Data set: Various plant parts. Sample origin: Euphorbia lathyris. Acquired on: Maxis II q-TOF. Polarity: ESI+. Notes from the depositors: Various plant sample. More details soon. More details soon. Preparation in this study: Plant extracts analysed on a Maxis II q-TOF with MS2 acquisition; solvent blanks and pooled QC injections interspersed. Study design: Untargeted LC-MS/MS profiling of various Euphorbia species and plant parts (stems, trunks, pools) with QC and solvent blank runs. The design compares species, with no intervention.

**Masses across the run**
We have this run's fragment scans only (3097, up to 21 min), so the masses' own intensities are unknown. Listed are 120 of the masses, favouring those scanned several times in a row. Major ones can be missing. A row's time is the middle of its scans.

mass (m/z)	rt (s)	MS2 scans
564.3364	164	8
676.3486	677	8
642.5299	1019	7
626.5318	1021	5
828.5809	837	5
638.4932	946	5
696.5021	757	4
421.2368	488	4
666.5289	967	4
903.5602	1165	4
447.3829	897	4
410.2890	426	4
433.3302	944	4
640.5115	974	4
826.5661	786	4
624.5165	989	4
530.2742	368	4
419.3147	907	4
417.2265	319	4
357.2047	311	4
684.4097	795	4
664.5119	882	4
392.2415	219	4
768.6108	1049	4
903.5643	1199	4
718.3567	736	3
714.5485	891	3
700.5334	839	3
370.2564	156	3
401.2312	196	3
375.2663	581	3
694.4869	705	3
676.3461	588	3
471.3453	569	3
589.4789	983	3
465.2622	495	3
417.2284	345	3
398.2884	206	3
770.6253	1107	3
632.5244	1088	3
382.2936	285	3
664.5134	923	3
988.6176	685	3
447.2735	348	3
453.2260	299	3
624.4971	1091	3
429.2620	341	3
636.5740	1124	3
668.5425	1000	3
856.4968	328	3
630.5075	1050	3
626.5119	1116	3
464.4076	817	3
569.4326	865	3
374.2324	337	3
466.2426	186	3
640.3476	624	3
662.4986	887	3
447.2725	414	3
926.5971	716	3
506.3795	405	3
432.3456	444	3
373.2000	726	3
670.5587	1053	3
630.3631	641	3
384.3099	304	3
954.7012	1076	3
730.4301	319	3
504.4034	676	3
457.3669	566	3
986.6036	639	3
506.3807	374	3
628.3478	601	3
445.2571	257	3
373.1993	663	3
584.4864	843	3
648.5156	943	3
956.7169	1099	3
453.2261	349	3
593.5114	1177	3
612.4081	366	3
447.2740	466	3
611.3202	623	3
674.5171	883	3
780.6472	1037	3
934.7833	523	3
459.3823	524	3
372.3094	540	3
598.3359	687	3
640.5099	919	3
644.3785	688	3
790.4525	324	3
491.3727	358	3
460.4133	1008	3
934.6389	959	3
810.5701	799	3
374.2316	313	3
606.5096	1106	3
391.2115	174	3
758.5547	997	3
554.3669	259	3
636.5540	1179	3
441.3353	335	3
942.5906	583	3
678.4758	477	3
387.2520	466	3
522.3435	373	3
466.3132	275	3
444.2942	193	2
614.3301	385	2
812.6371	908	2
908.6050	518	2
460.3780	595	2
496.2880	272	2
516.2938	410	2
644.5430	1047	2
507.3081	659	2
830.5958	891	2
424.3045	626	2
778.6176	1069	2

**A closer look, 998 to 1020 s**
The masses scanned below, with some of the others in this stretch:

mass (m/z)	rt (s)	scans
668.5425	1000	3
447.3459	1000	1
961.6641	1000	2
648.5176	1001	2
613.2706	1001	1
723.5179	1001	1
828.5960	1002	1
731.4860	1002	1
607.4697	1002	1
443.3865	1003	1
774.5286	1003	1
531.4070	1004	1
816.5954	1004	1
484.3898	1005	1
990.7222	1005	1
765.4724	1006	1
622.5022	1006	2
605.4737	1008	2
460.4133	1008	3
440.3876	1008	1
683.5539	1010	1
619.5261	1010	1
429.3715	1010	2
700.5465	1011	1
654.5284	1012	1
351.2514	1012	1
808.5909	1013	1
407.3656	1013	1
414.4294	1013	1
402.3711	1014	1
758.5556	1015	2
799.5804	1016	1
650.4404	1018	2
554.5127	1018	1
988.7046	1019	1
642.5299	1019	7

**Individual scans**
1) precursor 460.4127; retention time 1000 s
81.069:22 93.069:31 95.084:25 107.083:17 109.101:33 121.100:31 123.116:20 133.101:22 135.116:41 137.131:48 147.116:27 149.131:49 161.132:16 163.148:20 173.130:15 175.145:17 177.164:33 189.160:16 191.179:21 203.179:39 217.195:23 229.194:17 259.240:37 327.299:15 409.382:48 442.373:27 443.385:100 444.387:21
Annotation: The ion is C30H54NO2+. Confidence 1.00.
Peak assignments:
- 81.069 = C6H9+
- 93.069 = C7H9+
- 95.084 = C7H11+
- 109.101 = C8H13+
- 123.116 = C9H15+
- 135.116 = C10H15+
- 137.131 = C10H17+
- 147.116 = C11H15+
- 163.148 = C12H19+
- 173.130 = C13H17+
- 191.179 = C14H23+
- 203.179 = C15H23+
- 217.195 = C16H25+
- 229.194 = C17H25+
- 259.240 = C19H31+
- 443.385 = C30H51O2+ (NH3 lost)

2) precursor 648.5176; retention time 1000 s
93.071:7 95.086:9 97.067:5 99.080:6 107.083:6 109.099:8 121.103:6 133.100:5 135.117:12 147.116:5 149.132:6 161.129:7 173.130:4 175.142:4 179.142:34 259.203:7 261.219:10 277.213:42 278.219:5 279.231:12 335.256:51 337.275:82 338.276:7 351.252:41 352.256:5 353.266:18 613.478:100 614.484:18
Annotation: The ion is C39H70NO6+. Confidence 0.96.
Peak assignments:
- 95.086 = C7H11+
- 99.080 = C6H11O+
- 135.117 = C10H15+
- 147.116 = C11H15+
- 173.130 = C13H17+
- 179.142 = C12H19O+
- 259.203 = C18H27O+
- 261.219 = C18H29O+
- 277.213 = C18H29O2+
- 279.231 = C18H31O2+
- 335.256 = C21H35O3+
- 337.275 = C24H35N+•
- 351.252 = C21H35O4+
- 353.266 = C21H37O4+
- 613.478 = C39H65O5+ (H2O + NH3 lost)

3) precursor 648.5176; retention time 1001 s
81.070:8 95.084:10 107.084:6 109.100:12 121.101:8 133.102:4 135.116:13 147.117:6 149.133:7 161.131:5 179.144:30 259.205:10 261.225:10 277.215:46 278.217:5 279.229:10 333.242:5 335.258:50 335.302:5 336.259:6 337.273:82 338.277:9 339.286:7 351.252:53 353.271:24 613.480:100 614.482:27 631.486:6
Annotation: The ion is C39H70NO6+. Confidence 0.96.
Peak assignments:
- 81.070 = C6H9+
- 95.084 = C7H11+
- 109.100 = C8H13+
- 135.116 = C10H15+
- 259.205 = C18H27O+
- 277.215 = C18H29O2+
- 279.229 = C18H31O2+
- 333.242 = C21H33O3+
- 337.273 = C21H37O3+
- 339.286 = C21H39O3+
- 351.252 = C21H35O4+
- 353.271 = C24H35NO+•
- 613.480 = C39H65O5+ (H2O + NH3 lost)
- 631.486 = C39H67O6+ (NH3 lost)

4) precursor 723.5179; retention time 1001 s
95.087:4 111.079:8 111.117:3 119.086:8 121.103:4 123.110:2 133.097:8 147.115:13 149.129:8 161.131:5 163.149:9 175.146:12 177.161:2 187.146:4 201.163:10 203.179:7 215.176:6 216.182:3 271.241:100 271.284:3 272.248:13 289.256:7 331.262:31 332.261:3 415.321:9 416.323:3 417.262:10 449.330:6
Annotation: Ion C45H71O7+, likely [M+H]+ of C45H70O7; structure open. Confidence 0.72.
Chance of each structure for C45H70O7 [M+H]+:
- CC(=O)OC1CCC2(C)C(CCC(C)=CCOC(=O)CC(=O)OC3CCC4(C)C(CCC(C)=CCO)C(C)=CCC4C3(C)C)C(C)=CCC2C1(C)C, p=0.18
- not listed, p=0.82
Peak assignments:
- 111.079 = C7H11O+
- 175.146 = C13H19+
- 187.146 = C14H19+
- 201.163 = C15H21+
- 203.179 = C15H23+
- 271.241 = C20H31+
- 272.248 = C20H32+•
- 331.262 = C22H35O2+
- 415.321 = C27H43O3+
- 417.262 = C25H37O5+

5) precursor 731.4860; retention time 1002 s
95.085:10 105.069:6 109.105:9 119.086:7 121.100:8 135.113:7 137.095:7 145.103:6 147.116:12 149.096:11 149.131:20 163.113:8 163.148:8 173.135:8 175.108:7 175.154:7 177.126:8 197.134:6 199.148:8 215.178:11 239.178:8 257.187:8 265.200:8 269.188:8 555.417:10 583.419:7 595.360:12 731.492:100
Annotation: Low-mass fragments fit 163.148 C12H19+, 149.096 C10H13O+, 147.116 C11H15+, 105.069 C8H9+, 95.085 C7H11+.

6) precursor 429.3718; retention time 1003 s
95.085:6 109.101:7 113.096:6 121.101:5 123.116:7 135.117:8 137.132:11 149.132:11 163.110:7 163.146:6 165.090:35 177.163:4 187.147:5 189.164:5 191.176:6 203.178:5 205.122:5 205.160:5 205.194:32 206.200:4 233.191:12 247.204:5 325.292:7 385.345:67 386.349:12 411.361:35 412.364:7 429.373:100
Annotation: The ion is C29H49O2+. Confidence 1.00.
Peak assignments:
- 95.085 = C7H11+
- 109.101 = C8H13+
- 113.096 = C7H13O+
- 123.116 = C9H15+
- 135.117 = C10H15+
- 137.132 = C10H17+
- 163.110 = C11H15O+
- 165.090 = C10H13O2+
- 177.163 = C13H21+
- 187.147 = C14H19+
- 203.178 = C15H23+
- 205.122 = C13H17O2+
- 205.194 = C15H25+
- 247.204 = C17H27O+
- 385.345 = C27H45O+ (C2H4O lost)
- 411.361 = C29H47O+ (H2O lost)
- 429.373 = precursor

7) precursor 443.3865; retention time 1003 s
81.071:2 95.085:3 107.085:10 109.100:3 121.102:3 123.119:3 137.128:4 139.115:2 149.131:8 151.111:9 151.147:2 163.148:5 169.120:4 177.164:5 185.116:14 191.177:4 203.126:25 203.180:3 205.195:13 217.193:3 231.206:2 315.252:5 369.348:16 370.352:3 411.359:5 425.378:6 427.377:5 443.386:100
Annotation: The ion is C30H51O2+. Confidence 0.96.
Peak assignments:
- 95.085 = C7H11+
- 107.085 = C8H11+
- 109.100 = C8H13+
- 151.111 = C10H15O+
- 151.147 = C11H19+
- 177.164 = C13H21+
- 191.177 = C14H23+
- 205.195 = C15H25+
- 217.193 = C16H25+
- 369.348 = C27H45+ (C3H6O2 lost)
- 411.359 = C29H47O+ (CH4O lost)
- 425.378 = C30H49O+ (H2O lost)
- 443.386 = precursor

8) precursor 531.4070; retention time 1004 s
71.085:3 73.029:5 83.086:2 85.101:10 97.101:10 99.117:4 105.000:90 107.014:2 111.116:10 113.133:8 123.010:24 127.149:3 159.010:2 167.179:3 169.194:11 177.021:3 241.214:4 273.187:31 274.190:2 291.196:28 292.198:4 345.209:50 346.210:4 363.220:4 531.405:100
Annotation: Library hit: O=C(CCSCCC(=O)OCCCCCCCCCCCC)OCCCCCCC(O)CCCCC; C30H58O5S; [M+H]+. Chain isomers are possible.
Peak assignments:
- 71.085 = C5H11+
- 73.029 = C3H5O2+
- 85.101 = C6H13+
- 97.101 = C7H13+
- 99.117 = C7H15+
- 105.000 = C3H5O2S+
- 111.116 = C8H15+
- 113.133 = C8H17+
- 123.010 = C3H7O3S+
- 159.010 = C6H7O3S+
- 167.179 = C12H23+
- 169.194 = C12H25+
- 177.021 = C6H9O4S+
- 241.214 = C15H29O2+
- 273.187 = C15H29O2S+
- 291.196 = C15H31O3S+
- 345.209 = C18H33O4S+
- 363.220 = C18H35O5S+
- 531.405 = precursor

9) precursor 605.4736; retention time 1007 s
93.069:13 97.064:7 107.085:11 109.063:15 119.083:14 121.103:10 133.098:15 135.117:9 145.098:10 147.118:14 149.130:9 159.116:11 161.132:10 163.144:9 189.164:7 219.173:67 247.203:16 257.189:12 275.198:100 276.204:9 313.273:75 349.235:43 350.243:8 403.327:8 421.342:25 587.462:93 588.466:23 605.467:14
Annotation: Ion formula probably C37H65O6+.
Peak assignments:
- 93.069 = C7H9+
- 97.064 = C6H9O+
- 107.085 = C8H11+
- 109.063 = C7H9O+
- 159.116 = C12H15+
- 219.173 = C15H23O+
- 247.203 = C17H27O+
- 257.189 = C18H25O+
- 275.198 = C18H27O2+
- 313.273 = C19H37O3+
- 349.235 = C21H33O4+
- 587.462 = C37H63O5+ (H2O lost)
- 605.467 = precursor

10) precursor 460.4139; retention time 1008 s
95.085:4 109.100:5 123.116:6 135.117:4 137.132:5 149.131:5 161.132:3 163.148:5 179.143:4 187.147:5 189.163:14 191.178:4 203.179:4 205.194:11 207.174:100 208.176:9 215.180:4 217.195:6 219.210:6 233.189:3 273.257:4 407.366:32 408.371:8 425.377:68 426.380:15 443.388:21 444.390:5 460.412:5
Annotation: The ion is C30H54NO2+. Confidence 0.99.
Peak assignments:
- 109.100 = C8H13+
- 123.116 = C9H15+
- 137.132 = C10H17+
- 163.148 = C12H19+
- 187.147 = C14H19+
- 189.163 = C14H21+
- 203.179 = C15H23+
- 205.194 = C15H25+
- 207.174 = C14H23O+
- 217.195 = C16H25+
- 219.210 = C16H27+
- 273.257 = C20H33+
- 407.366 = C30H47+ (2 H2O + NH3 lost)
- 425.377 = C30H49O+ (H2O + NH3 lost)
- 443.388 = C30H51O2+ (NH3 lost)
- 460.412 = precursor

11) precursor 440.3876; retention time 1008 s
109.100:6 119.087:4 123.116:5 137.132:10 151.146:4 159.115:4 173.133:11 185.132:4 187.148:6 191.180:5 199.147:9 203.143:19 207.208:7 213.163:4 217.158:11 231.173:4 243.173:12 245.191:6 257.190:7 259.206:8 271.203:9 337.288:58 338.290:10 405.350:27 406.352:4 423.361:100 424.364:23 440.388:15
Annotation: Ion C30H50NO+, likely [M+NH4]+ of C30H46O; structure open. Confidence 0.94.
Peak assignments:
- 109.100 = C8H13+
- 123.116 = C9H15+
- 137.132 = C10H17+
- 151.146 = C11H19+
- 187.148 = C14H19+
- 199.147 = C15H19+
- 203.143 = C14H19O+
- 207.208 = C15H27+
- 217.158 = C15H21O+
- 231.173 = C16H23O+
- 243.173 = C17H23O+
- 257.190 = C18H25O+
- 259.206 = C18H27O+
- 271.203 = C19H27O+
- 337.288 = C25H37+
- 405.350 = C30H45+ (H2O + NH3 lost)
- 423.361 = C30H47O+ (NH3 lost)
- 440.388 = precursor

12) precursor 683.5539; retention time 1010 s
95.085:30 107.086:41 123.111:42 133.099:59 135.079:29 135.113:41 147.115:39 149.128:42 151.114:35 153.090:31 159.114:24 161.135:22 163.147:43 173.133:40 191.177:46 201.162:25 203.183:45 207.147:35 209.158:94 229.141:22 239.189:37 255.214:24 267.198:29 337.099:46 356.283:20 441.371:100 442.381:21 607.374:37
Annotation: Low-mass fragments fit 163.147 C12H19+, 107.086 C8H11+, 95.085 C7H11+.

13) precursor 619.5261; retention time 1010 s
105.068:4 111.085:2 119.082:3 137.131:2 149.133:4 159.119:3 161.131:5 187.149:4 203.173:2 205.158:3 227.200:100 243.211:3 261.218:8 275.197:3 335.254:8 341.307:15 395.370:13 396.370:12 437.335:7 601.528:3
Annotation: Ion formula probably C39H71O5+.
Peak assignments:
- 227.200 = C14H27O2+
- 335.254 = C21H35O3+
- 396.370 = C29H48+•

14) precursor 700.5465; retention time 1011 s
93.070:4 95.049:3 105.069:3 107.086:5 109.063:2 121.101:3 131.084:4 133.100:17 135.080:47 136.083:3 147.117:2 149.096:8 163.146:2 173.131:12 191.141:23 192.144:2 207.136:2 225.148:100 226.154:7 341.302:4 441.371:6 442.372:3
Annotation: Ion formula probably C43H74NO6+. Confidence 0.64.
Peak assignments:
- 93.070 = C7H9+
- 107.086 = C8H11+
- 135.080 = C9H11O+
- 149.096 = C10H13O+
- 173.131 = C13H17+
- 191.141 = C13H19O+
- 225.148 = C13H21O3+
- 341.302 = C21H41O3+
- 441.371 = C30H49O2+

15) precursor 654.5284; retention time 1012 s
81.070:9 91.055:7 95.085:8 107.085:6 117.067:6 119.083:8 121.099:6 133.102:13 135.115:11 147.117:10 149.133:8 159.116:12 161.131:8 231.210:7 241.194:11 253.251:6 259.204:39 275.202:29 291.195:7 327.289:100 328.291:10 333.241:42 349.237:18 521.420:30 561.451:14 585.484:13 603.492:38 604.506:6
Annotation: Ion formula probably C38H72NO7+. Confidence 0.72.
Peak assignments:
- 81.070 = C6H9+
- 95.085 = C7H11+
- 107.085 = C8H11+
- 135.115 = C10H15+
- 147.117 = C11H15+
- 159.116 = C12H15+
- 231.210 = C17H27+
- 241.194 = C18H25+
- 253.251 = C17H33O+
- 259.204 = C18H27O+
- 291.195 = C18H27O3+
- 327.289 = C20H39O3+
- 333.241 = C21H33O3+
- 349.237 = C21H33O4+
- 561.451 = C35H61O5+

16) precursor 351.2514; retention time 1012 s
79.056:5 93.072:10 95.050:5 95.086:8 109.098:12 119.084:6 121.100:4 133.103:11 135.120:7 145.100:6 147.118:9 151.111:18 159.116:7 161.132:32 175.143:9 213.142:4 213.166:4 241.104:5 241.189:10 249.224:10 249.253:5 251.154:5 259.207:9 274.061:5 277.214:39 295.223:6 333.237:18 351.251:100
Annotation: The ion is C21H35O4+.

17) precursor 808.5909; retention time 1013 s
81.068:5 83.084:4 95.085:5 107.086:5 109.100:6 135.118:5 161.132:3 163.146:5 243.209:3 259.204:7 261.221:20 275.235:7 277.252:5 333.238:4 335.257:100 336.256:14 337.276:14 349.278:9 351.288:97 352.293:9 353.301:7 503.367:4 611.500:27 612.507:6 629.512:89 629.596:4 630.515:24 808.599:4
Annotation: MGDG 18:3_19:2, C46H78O10, [M+NH4]+; monogalactosyldiacylglycerol by its class-specific fragments.
Peak assignments:
- 95.085 = C7H11+
- 109.100 = C8H13+
- 259.204 = C18H27O+
- 261.221 = C18H29O+
- 275.235 = C19H31O+
- 277.252 = C19H33O+
- 335.257 = C21H35O3+
- 337.276 = C24H35N+•
- 351.288 = C22H39O3+
- 353.301 = C22H41O3+
- 611.500 = C40H67O4+
- 629.512 = C40H69O5+

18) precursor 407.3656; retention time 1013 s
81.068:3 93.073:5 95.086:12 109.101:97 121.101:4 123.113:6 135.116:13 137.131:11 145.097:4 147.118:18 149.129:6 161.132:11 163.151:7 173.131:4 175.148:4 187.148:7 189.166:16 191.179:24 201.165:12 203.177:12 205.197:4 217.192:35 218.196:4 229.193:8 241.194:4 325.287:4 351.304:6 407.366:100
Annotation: The ion is C30H47+. May be an in-source fragment. Confidence 0.96.
Peak assignments:
- 109.101 = C8H13+
- 135.116 = C10H15+
- 137.131 = C10H17+
- 175.148 = C13H19+
- 187.148 = C14H19+
- 191.179 = C14H23+
- 203.177 = C15H23+
- 229.193 = C17H25+
- 325.287 = C24H37+ (C6H10 lost)
- 351.304 = C26H39+ (C4H8 lost)
- 407.366 = precursor

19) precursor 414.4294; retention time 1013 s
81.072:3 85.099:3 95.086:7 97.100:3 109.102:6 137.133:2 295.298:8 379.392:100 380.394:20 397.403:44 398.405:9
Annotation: Ion C26H56NO2+, likely [M+NH4]+ of C26H52O2; structure open. Confidence 0.99.
Peak assignments:
- 95.086 = C7H11+
- 379.392 = C26H51O+ (H2O + NH3 lost)
- 397.403 = C26H53O2+ (NH3 lost)

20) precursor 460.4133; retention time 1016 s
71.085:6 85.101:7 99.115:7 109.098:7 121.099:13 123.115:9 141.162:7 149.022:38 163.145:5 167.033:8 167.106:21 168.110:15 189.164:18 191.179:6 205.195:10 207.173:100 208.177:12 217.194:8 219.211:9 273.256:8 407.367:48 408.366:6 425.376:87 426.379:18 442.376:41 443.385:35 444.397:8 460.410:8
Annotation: Ion C30H54NO2+, likely [M+NH4]+ of C30H50O2; structure open. Confidence 0.94.
Peak assignments:
- 71.085 = C5H11+
- 85.101 = C6H13+
- 123.115 = C9H15+
- 141.162 = C10H21+
- 167.106 = C10H15O2+
- 191.179 = C14H23+
- 207.173 = C14H23O+
- 217.194 = C16H25+
- 219.211 = C16H27+
- 273.256 = C20H33+
- 407.367 = C30H47+ (2 H2O + NH3 lost)
- 425.376 = C30H49O+ (H2O + NH3 lost)
- 442.376 = C30H50O2+•
- 443.385 = C30H51O2+ (NH3 lost)
- 460.410 = precursor

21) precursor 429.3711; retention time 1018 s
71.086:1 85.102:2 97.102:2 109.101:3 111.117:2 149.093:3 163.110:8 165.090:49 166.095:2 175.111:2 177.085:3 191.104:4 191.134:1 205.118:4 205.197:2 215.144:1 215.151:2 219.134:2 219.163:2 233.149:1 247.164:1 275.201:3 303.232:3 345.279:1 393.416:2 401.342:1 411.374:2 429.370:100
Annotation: The ion is C29H49O2+. This scan alone may not settle the call. Confidence 0.93.
Peak assignments:
- 97.102 = C7H13+
- 109.101 = C8H13+
- 163.110 = C11H15O+
- 165.090 = C10H13O2+
- 175.111 = C12H15O+
- 191.104 = C12H15O2+
- 429.370 = precursor

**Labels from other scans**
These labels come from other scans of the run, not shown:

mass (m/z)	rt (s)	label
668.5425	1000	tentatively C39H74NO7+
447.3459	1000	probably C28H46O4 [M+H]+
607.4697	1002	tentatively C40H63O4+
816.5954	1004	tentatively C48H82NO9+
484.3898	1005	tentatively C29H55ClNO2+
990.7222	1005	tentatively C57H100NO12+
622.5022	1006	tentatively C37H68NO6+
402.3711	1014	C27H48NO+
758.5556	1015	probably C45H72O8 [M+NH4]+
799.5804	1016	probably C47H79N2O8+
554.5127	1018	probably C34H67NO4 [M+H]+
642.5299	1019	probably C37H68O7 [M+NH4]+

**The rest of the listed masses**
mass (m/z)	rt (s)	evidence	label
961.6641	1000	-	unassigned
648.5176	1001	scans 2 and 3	C39H70NO6+
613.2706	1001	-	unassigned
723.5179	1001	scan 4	probably C45H70O7 [M+H]+
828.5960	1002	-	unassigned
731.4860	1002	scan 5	unassigned
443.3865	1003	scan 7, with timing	probably [M+H]+ of the molecule that gives 460.4133 (C30H50O2)
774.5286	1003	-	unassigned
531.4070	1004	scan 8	putatively CCCCCCCCCCCCOC(=O)CCSCCC(=O)OCCCCCCC(O)CCCCC or an isomer, C30H58O5S [M+H]+, usually a lab contaminant
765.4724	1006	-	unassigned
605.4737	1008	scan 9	tentatively C37H65O6+
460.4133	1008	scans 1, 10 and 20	probably C30H50O2 [M+NH4]+
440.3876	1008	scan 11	probably C30H46O [M+NH4]+
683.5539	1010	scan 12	unassigned
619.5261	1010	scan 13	tentatively C39H71O5+
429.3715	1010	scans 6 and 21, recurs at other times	C29H49O2+ (perhaps background, or a peak's tail)
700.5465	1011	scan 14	tentatively C43H74NO6+
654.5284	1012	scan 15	tentatively C38H72NO7+
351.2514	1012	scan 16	probably C21H35O4+
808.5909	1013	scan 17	MGDG 18:3_19:2, C46H78O10 [M+NH4]+
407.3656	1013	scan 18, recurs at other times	C30H47+ (perhaps background, or a peak's tail)
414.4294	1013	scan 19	probably C26H52O2 [M+NH4]+
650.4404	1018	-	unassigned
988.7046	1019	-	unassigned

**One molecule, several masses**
- At 1008 s, 2 masses probably come from one molecule, C30H50O2: 460.4133 [M+NH4]+ and 443.3865 [M+H]+.